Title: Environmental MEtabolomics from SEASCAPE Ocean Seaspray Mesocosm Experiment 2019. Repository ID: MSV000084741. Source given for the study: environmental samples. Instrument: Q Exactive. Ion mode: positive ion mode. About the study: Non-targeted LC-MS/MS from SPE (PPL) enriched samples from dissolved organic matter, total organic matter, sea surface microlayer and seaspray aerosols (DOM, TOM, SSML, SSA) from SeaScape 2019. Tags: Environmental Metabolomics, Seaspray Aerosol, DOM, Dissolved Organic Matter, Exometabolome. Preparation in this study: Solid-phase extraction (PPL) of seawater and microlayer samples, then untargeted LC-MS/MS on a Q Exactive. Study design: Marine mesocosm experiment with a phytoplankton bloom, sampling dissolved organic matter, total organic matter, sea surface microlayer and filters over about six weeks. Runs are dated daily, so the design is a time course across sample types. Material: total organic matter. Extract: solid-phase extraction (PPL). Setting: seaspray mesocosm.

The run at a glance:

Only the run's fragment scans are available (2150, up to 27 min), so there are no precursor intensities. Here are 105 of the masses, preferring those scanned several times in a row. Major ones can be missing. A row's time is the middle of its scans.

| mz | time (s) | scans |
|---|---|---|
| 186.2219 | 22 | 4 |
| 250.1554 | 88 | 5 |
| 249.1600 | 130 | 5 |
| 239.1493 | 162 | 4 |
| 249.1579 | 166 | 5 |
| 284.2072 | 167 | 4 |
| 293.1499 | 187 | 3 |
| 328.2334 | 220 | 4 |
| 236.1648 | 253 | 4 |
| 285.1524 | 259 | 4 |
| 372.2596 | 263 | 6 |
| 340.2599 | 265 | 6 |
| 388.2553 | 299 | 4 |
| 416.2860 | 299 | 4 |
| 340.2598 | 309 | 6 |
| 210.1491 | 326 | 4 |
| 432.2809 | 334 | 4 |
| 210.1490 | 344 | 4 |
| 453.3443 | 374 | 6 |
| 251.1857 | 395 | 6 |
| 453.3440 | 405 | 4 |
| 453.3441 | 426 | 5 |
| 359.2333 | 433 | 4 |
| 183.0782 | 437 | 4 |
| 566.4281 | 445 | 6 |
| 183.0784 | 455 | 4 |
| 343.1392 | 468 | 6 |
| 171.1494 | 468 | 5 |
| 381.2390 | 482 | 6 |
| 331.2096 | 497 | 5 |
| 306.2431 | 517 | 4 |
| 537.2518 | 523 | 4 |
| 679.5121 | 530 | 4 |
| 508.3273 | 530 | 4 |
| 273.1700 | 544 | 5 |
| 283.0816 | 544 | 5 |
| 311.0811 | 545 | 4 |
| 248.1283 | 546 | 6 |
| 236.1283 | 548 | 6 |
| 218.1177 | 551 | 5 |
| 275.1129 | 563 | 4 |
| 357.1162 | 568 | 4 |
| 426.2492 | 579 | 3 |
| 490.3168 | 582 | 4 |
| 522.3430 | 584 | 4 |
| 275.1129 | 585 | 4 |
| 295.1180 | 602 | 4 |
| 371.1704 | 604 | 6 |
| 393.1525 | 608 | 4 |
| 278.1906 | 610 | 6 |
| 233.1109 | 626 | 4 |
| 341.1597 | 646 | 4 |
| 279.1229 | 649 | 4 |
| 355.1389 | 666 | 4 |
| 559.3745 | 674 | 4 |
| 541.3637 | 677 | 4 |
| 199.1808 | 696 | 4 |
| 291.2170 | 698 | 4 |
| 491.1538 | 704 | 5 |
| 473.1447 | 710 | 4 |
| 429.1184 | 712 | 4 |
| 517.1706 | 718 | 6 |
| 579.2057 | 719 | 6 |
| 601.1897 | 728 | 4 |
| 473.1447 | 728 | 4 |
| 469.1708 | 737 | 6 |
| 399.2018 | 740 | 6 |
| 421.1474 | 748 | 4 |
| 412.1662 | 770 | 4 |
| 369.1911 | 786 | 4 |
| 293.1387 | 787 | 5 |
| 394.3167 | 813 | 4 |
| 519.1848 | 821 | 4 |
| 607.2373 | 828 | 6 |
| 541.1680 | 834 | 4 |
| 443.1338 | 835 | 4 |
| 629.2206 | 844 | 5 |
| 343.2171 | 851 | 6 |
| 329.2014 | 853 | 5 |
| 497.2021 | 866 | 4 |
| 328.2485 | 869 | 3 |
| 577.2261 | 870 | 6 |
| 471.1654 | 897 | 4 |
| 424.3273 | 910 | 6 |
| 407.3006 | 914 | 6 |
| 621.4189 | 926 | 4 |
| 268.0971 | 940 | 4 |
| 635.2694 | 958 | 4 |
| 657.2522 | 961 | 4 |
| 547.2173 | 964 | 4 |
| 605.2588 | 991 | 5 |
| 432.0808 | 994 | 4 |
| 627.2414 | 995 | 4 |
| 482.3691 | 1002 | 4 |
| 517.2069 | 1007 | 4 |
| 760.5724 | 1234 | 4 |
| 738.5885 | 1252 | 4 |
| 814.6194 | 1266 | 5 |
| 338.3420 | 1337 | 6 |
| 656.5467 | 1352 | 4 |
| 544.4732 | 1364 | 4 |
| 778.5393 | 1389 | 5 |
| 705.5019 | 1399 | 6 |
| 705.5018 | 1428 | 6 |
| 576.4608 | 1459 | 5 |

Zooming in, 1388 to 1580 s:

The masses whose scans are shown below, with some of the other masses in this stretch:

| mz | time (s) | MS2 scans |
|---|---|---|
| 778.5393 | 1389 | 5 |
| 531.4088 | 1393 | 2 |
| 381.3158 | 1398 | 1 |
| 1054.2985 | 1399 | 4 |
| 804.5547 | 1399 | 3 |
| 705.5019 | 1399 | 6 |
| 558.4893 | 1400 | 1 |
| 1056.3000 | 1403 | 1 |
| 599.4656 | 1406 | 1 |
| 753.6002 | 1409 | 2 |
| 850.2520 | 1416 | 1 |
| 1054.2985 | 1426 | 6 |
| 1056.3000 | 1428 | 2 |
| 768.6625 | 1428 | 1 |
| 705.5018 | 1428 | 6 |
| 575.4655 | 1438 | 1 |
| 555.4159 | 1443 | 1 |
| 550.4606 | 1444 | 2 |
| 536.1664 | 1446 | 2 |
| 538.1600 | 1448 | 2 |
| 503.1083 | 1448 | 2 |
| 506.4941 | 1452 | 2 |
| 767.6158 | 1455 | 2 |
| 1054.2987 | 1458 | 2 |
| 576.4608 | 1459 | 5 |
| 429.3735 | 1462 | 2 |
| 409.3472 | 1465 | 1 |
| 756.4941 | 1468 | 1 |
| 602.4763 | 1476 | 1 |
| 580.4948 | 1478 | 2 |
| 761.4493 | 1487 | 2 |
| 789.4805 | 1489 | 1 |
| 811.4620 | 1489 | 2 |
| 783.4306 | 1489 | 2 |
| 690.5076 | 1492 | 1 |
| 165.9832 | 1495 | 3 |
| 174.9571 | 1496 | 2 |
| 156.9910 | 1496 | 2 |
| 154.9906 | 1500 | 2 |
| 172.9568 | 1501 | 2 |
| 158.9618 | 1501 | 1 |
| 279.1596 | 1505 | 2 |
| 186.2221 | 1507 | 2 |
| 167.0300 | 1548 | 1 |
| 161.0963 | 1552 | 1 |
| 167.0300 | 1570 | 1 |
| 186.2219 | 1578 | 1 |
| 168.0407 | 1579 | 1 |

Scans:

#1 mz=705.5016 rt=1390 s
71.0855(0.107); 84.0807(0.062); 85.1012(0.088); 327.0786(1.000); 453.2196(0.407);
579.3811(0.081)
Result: Tentative composition C45H70O4P+. Estimated probability 0.67. Likely class: Organic phosphoric acids and derivatives.
Candidates for C45H69O4P [M+H]+, with the chance of each: 9% tris(2-nonylphenyl) phosphate, CCCCCCCCCc1ccccc1OP(=O)(Oc1ccccc1CCCCCCCCC)Oc1ccccc1CCCCCCCCC; 7% tris[2-(7-methyloctyl)phenyl] phosphate, CC(C)CCCCCCc1ccccc1OP(=O)(Oc1ccccc1CCCCCCC(C)C)Oc1ccccc1CCCCCCC(C)C; 7% tris(4-nonylphenyl) phosphate, CCCCCCCCCc1ccc(OP(=O)(Oc2ccc(CCCCCCCCC)cc2)Oc2ccc(CCCCCCCCC)cc2)cc1; 4% CCCCCCC(C)(C)c1ccc(OP(=O)(Oc2ccc(C(C)(C)CCCCCC)cc2)Oc2ccc(C(C)(C)CCCCCC)cc2)cc1 (in silico); 73% none of these
Peak assignments: 71.0855 C5H11+; 85.1012 C6H13+; 327.0786 C18H16O4P+; 453.2196 C27H34O4P+

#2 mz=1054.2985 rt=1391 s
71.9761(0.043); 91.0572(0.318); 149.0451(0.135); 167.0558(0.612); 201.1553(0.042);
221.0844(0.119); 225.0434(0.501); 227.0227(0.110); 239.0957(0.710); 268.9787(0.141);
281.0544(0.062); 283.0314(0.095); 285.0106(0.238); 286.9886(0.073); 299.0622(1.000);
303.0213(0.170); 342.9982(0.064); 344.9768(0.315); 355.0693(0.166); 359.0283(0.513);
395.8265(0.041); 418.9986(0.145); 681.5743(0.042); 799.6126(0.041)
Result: Likely siloxane background ion. Estimated probability 0.95.

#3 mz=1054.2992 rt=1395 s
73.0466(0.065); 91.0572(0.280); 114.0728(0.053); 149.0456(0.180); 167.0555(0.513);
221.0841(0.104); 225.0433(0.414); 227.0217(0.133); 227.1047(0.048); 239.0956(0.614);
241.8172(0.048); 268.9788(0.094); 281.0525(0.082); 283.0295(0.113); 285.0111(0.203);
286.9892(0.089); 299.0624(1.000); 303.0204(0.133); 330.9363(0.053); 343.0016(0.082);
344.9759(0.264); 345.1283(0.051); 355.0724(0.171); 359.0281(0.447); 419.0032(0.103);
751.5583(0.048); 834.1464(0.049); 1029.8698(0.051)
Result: Likely siloxane background ion. Estimated probability 0.95.

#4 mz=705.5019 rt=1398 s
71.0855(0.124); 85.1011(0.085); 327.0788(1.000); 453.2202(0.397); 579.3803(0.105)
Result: Tentative composition C45H70O4P+. Estimated probability 0.67.
Candidates for C45H69O4P [M+H]+, with the chance of each: 9% tris(2-nonylphenyl) phosphate, CCCCCCCCCc1ccccc1OP(=O)(Oc1ccccc1CCCCCCCCC)Oc1ccccc1CCCCCCCCC; 7% tris[2-(7-methyloctyl)phenyl] phosphate, CC(C)CCCCCCc1ccccc1OP(=O)(Oc1ccccc1CCCCCCC(C)C)Oc1ccccc1CCCCCCC(C)C; 7% tris(4-nonylphenyl) phosphate, CCCCCCCCCc1ccc(OP(=O)(Oc2ccc(CCCCCCCCC)cc2)Oc2ccc(CCCCCCCCC)cc2)cc1; 4% CCCCCCC(C)(C)c1ccc(OP(=O)(Oc2ccc(C(C)(C)CCCCCC)cc2)Oc2ccc(C(C)(C)CCCCCC)cc2)cc1 (in silico); 73% none of these
Peak assignments: 71.0855 C5H11+; 85.1011 C6H13+; 327.0788 C18H16O4P+; 453.2202 C27H34O4P+

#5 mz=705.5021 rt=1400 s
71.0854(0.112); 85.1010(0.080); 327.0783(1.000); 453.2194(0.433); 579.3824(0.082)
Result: Tentative composition C45H70O4P+. Estimated probability 0.67.
Candidates for C45H69O4P [M+H]+, with the chance of each: 9% tris(2-nonylphenyl) phosphate, CCCCCCCCCc1ccccc1OP(=O)(Oc1ccccc1CCCCCCCCC)Oc1ccccc1CCCCCCCCC; 7% tris[2-(7-methyloctyl)phenyl] phosphate, CC(C)CCCCCCc1ccccc1OP(=O)(Oc1ccccc1CCCCCCC(C)C)Oc1ccccc1CCCCCCC(C)C; 7% tris(4-nonylphenyl) phosphate, CCCCCCCCCc1ccc(OP(=O)(Oc2ccc(CCCCCCCCC)cc2)Oc2ccc(CCCCCCCCC)cc2)cc1; 4% CCCCCCC(C)(C)c1ccc(OP(=O)(Oc2ccc(C(C)(C)CCCCCC)cc2)Oc2ccc(C(C)(C)CCCCCC)cc2)cc1 (in silico); 73% none of these
Peak assignments: 71.0854 C5H11+; 85.1010 C6H13+; 327.0783 C18H16O4P+; 453.2194 C27H34O4P+

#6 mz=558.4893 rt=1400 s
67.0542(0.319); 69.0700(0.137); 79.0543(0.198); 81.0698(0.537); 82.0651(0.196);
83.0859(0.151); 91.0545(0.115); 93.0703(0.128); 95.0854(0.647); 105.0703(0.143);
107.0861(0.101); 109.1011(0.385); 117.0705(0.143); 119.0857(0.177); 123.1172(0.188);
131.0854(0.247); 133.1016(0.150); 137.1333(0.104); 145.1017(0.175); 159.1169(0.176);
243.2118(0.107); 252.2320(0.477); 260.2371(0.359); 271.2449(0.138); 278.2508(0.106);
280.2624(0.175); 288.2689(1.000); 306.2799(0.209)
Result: Probably Cer 36:5;O2, C36H63NO3, as [M+H]+. Estimated probability 0.70.
Peak assignments: 67.0542 C5H7+; 69.0700 C5H9+; 79.0543 C6H7+; 81.0698 C6H9+; 82.0651 C5H8N+; 83.0859 C6H11+; 91.0545 C7H7+; 93.0703 C7H9+; 95.0854 C7H11+; 105.0703 C8H9+; 107.0861 C8H11+; 109.1011 C8H13+; 117.0705 C9H9+; 119.0857 C9H11+; 123.1172 C9H15+; 131.0854 C10H11+; 133.1016 C10H13+; 137.1333 C10H17+; 145.1017 C11H13+; 159.1169 C12H15+; 243.2118 C18H27+; 252.2320 C16H30NO+; 260.2371 C18H30N+; 288.2689 C20H34N+; 306.2799 C20H36NO+

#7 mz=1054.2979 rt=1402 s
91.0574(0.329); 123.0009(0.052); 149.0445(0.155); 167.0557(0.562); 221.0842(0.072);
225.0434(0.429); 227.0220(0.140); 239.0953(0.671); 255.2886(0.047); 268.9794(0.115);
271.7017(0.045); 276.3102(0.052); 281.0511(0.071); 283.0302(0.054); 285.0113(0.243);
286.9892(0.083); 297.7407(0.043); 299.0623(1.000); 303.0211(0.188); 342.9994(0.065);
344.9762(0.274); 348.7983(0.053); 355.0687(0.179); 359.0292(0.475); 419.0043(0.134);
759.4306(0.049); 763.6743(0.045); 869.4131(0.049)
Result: Likely siloxane background ion. Estimated probability 0.95.

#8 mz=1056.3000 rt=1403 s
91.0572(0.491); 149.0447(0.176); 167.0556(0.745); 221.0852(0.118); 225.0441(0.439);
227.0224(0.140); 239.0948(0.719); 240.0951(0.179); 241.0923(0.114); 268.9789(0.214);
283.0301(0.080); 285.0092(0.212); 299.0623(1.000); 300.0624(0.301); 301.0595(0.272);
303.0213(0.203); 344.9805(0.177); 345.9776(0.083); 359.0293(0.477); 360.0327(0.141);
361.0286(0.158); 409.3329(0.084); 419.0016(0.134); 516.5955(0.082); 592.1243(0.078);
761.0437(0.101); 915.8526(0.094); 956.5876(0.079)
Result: Likely siloxane background ion. Estimated probability 0.95.

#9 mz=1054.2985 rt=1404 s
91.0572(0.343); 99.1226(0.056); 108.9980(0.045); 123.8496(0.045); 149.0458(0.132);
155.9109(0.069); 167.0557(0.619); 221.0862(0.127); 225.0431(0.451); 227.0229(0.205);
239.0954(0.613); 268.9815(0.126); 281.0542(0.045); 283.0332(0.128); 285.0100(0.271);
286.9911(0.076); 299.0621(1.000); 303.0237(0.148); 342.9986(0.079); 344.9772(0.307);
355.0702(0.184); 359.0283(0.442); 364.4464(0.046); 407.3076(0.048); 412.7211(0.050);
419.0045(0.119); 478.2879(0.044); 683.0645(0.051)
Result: Likely siloxane background ion. Estimated probability 0.95.

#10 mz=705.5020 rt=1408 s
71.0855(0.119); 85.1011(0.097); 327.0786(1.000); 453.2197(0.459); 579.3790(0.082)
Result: Tentative composition C45H70O4P+. Estimated probability 0.67.
Candidates for C45H69O4P [M+H]+, with the chance of each: 9% tris(2-nonylphenyl) phosphate, CCCCCCCCCc1ccccc1OP(=O)(Oc1ccccc1CCCCCCCCC)Oc1ccccc1CCCCCCCCC; 7% tris[2-(7-methyloctyl)phenyl] phosphate, CC(C)CCCCCCc1ccccc1OP(=O)(Oc1ccccc1CCCCCCC(C)C)Oc1ccccc1CCCCCCC(C)C; 7% tris(4-nonylphenyl) phosphate, CCCCCCCCCc1ccc(OP(=O)(Oc2ccc(CCCCCCCCC)cc2)Oc2ccc(CCCCCCCCC)cc2)cc1; 4% CCCCCCC(C)(C)c1ccc(OP(=O)(Oc2ccc(C(C)(C)CCCCCC)cc2)Oc2ccc(C(C)(C)CCCCCC)cc2)cc1 (in silico); 73% none of these
Peak assignments: 71.0855 C5H11+; 85.1011 C6H13+; 327.0786 C18H16O4P+; 453.2197 C27H34O4P+

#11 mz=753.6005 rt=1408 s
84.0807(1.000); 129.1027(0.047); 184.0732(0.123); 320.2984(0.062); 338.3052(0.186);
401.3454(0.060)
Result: Fragments with one fitting formula: 84.0807 C5H10N+. Ranked ion formulas (unconfirmed): C43H81N2O8+, score 0.11. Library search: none.

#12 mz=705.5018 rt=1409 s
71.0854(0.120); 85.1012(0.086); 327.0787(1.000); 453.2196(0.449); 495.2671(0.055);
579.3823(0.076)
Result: Tentative composition C45H70O4P+. Estimated probability 0.67. Likely class: Organic phosphoric acids and derivatives.
Candidates for C45H69O4P [M+H]+, with the chance of each: 9% tris(2-nonylphenyl) phosphate, CCCCCCCCCc1ccccc1OP(=O)(Oc1ccccc1CCCCCCCCC)Oc1ccccc1CCCCCCCCC; 7% tris[2-(7-methyloctyl)phenyl] phosphate, CC(C)CCCCCCc1ccccc1OP(=O)(Oc1ccccc1CCCCCCC(C)C)Oc1ccccc1CCCCCCC(C)C; 7% tris(4-nonylphenyl) phosphate, CCCCCCCCCc1ccc(OP(=O)(Oc2ccc(CCCCCCCCC)cc2)Oc2ccc(CCCCCCCCC)cc2)cc1; 4% CCCCCCC(C)(C)c1ccc(OP(=O)(Oc2ccc(C(C)(C)CCCCCC)cc2)Oc2ccc(C(C)(C)CCCCCC)cc2)cc1 (in silico); 73% none of these
Peak assignments: 71.0854 C5H11+; 85.1012 C6H13+; 327.0787 C18H16O4P+; 453.2196 C27H34O4P+; 495.2671 C30H40O4P+

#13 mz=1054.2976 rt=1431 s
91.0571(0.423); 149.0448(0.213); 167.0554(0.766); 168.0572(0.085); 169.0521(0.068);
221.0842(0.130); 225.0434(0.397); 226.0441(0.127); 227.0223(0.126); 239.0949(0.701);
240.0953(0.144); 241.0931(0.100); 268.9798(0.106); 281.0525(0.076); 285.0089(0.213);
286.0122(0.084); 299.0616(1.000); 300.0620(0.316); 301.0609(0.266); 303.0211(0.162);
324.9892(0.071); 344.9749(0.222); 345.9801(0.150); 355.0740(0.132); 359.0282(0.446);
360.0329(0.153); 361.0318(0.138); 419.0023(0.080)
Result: Likely siloxane background ion. Estimated probability 0.95.

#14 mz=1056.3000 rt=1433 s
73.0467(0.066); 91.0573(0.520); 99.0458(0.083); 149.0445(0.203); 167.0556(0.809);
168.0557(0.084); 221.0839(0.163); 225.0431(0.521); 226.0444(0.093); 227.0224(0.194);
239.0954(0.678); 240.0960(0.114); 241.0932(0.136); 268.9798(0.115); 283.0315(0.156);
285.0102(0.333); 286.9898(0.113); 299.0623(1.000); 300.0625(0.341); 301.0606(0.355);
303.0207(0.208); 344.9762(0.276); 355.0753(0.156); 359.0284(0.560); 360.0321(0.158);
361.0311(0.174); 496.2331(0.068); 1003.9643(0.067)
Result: Likely siloxane background ion. Estimated probability 0.95.

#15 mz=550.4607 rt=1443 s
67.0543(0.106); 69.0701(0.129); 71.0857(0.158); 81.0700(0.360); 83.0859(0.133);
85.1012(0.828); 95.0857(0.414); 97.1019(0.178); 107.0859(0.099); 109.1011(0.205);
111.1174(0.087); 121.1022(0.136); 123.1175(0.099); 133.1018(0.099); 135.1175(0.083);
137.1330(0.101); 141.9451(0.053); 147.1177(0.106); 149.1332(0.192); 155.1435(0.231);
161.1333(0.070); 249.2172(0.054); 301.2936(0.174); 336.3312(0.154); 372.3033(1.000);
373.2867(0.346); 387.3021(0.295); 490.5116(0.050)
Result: Fragments with one fitting formula: 155.1435 C10H19O+, 111.1174 C8H15+, 109.1011 C8H13+, 107.0859 C8H11+, 95.0857 C7H11+, 85.1012 C6H13+, 83.0859 C6H11+, 81.0700 C6H9+, 71.0857 C5H11+, 69.0701 C5H9+, 67.0543 C5H7+. Ranked ion formulas (unconfirmed): C37H60NO2+, score 0.11. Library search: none.

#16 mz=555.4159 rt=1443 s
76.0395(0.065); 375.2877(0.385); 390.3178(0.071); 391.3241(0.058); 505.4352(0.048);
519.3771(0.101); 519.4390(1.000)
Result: Mass differences fit HCl to 519.4390. Fragments with one fitting formula: 76.0395 C2H6NO2+. Formula: undetermined. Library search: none.

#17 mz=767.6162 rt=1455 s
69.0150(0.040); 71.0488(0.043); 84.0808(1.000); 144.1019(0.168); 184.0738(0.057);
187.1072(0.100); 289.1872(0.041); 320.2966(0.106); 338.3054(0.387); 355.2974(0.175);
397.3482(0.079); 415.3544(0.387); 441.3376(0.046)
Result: Fragments with one fitting formula: 144.1019 C7H14NO2+, 84.0808 C5H10N+. Formula: undetermined. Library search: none.

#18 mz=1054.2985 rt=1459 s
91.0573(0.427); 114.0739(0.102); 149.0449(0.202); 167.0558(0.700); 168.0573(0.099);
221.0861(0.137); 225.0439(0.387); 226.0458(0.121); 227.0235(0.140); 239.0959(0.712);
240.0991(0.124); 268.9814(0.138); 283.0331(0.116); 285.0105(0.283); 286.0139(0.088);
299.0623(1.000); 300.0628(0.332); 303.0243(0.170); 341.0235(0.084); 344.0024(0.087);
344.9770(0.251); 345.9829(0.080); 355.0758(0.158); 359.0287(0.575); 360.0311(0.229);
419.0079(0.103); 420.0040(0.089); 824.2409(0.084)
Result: Likely siloxane background ion. Estimated probability 0.95.

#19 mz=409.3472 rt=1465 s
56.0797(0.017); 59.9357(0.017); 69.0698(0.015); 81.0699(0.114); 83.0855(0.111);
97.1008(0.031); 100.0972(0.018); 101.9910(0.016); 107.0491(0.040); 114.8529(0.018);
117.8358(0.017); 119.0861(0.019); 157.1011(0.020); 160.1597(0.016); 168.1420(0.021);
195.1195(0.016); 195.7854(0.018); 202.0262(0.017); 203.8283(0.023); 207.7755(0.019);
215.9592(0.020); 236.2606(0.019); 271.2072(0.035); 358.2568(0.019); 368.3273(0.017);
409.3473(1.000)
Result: Likely formula C29H44O ([M+H]+, ion C29H45O+). This scan alone may not settle the call. Estimated probability 0.70.
Candidates for C29H44O [M+H]+, with the chance of each: 7% CCC(C=CC(C)C1CCC2C3C(=O)C=C4C=CCCC4(C)C3CCC12C)C(C)C; 4% CCC(C=CC(C)C1CCC2C3CC(=O)C4=CC=CCC4(C)C3CCC12C)C(C)C; 89% none of these
Peak assignments: 69.0698 C5H9+; 81.0699 C6H9+; 83.0855 C6H11+; 97.1008 C7H13+; 107.0491 C7H7O+; 119.0861 C9H11+; 157.1011 C12H13+; 409.3473 C29H45O+ (precursor)

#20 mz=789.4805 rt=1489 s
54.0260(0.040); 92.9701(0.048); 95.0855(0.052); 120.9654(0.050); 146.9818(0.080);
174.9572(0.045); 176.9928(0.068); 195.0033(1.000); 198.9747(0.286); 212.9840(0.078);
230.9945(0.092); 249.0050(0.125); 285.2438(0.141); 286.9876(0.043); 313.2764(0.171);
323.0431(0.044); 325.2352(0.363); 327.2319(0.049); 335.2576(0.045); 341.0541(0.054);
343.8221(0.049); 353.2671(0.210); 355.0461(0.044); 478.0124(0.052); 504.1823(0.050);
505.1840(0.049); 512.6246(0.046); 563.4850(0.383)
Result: Tentative composition C39H74NaO12S+. This scan alone may not settle the call.

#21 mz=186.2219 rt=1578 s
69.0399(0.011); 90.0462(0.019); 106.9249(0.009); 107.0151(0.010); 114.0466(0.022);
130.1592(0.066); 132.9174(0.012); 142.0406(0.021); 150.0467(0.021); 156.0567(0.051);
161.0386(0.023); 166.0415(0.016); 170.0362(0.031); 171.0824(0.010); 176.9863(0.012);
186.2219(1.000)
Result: The ion is C12H28N+.

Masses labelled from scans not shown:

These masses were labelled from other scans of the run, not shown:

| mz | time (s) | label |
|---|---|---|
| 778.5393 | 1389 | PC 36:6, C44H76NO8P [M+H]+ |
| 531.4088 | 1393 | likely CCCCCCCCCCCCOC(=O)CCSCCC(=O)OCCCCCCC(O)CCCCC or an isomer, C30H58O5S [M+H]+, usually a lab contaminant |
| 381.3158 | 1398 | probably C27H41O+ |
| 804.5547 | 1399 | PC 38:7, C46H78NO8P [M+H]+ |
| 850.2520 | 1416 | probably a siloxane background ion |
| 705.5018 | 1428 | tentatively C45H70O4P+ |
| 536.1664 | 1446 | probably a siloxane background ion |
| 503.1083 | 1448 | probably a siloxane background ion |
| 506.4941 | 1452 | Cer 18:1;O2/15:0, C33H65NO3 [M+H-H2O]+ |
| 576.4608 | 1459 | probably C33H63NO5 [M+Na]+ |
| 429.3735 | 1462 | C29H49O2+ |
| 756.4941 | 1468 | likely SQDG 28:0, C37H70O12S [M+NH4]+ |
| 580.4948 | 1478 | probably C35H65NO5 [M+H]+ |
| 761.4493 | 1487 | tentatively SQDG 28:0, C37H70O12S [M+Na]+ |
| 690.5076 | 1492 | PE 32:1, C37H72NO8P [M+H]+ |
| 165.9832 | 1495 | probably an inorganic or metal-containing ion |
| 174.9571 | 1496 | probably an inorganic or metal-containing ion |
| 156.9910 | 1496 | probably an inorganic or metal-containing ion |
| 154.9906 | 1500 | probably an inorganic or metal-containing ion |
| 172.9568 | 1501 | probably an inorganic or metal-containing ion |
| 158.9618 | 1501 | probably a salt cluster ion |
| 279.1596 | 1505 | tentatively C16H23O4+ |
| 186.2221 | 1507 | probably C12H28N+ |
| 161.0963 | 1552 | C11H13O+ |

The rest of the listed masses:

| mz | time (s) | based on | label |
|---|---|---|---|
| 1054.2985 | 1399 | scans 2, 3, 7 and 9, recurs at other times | probably a siloxane background ion (perhaps background, or a peak's tail) |
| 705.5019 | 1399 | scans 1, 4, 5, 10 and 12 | tentatively C45H70O4P+ |
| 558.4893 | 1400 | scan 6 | likely Cer 36:5;O2, C36H63NO3 [M+H]+ |
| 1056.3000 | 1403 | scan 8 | probably a siloxane background ion |
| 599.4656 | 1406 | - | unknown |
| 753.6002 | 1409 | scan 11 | unknown |
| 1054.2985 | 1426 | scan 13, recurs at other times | probably a siloxane background ion (perhaps background, or a peak's tail) |
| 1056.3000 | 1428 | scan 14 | probably a siloxane background ion |
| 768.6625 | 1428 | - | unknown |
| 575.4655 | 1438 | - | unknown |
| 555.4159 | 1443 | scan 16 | unknown |
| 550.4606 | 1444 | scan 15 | unknown |
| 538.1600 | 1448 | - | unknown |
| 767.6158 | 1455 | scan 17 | unknown |
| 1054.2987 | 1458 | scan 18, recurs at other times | probably a siloxane background ion (perhaps background, or a peak's tail) |
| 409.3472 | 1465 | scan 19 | probably C29H44O [M+H]+ |
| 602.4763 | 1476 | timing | probably [M+Na]+ of the molecule that gives 580.4948 (C35H65NO5) |
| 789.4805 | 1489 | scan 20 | tentatively C39H74NaO12S+ |
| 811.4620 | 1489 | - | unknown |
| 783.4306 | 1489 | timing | probably [M+2Na-H]+ of the molecule that gives 761.4493 (tentatively SQDG 28:0) |
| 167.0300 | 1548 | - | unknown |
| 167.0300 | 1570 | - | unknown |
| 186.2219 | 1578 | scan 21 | probably C12H28N+ |
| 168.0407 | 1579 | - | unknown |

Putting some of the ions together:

- At 1478 s, 2 masses probably come from one molecule, C35H65NO5: 580.4948 [M+H]+ and 602.4763 [M+Na]+.
- At 1487 s, 2 masses probably come from one molecule, tentatively SQDG 28:0 (C37H70O12S): 761.4493 [M+Na]+ and 783.4306 [M+2Na-H]+.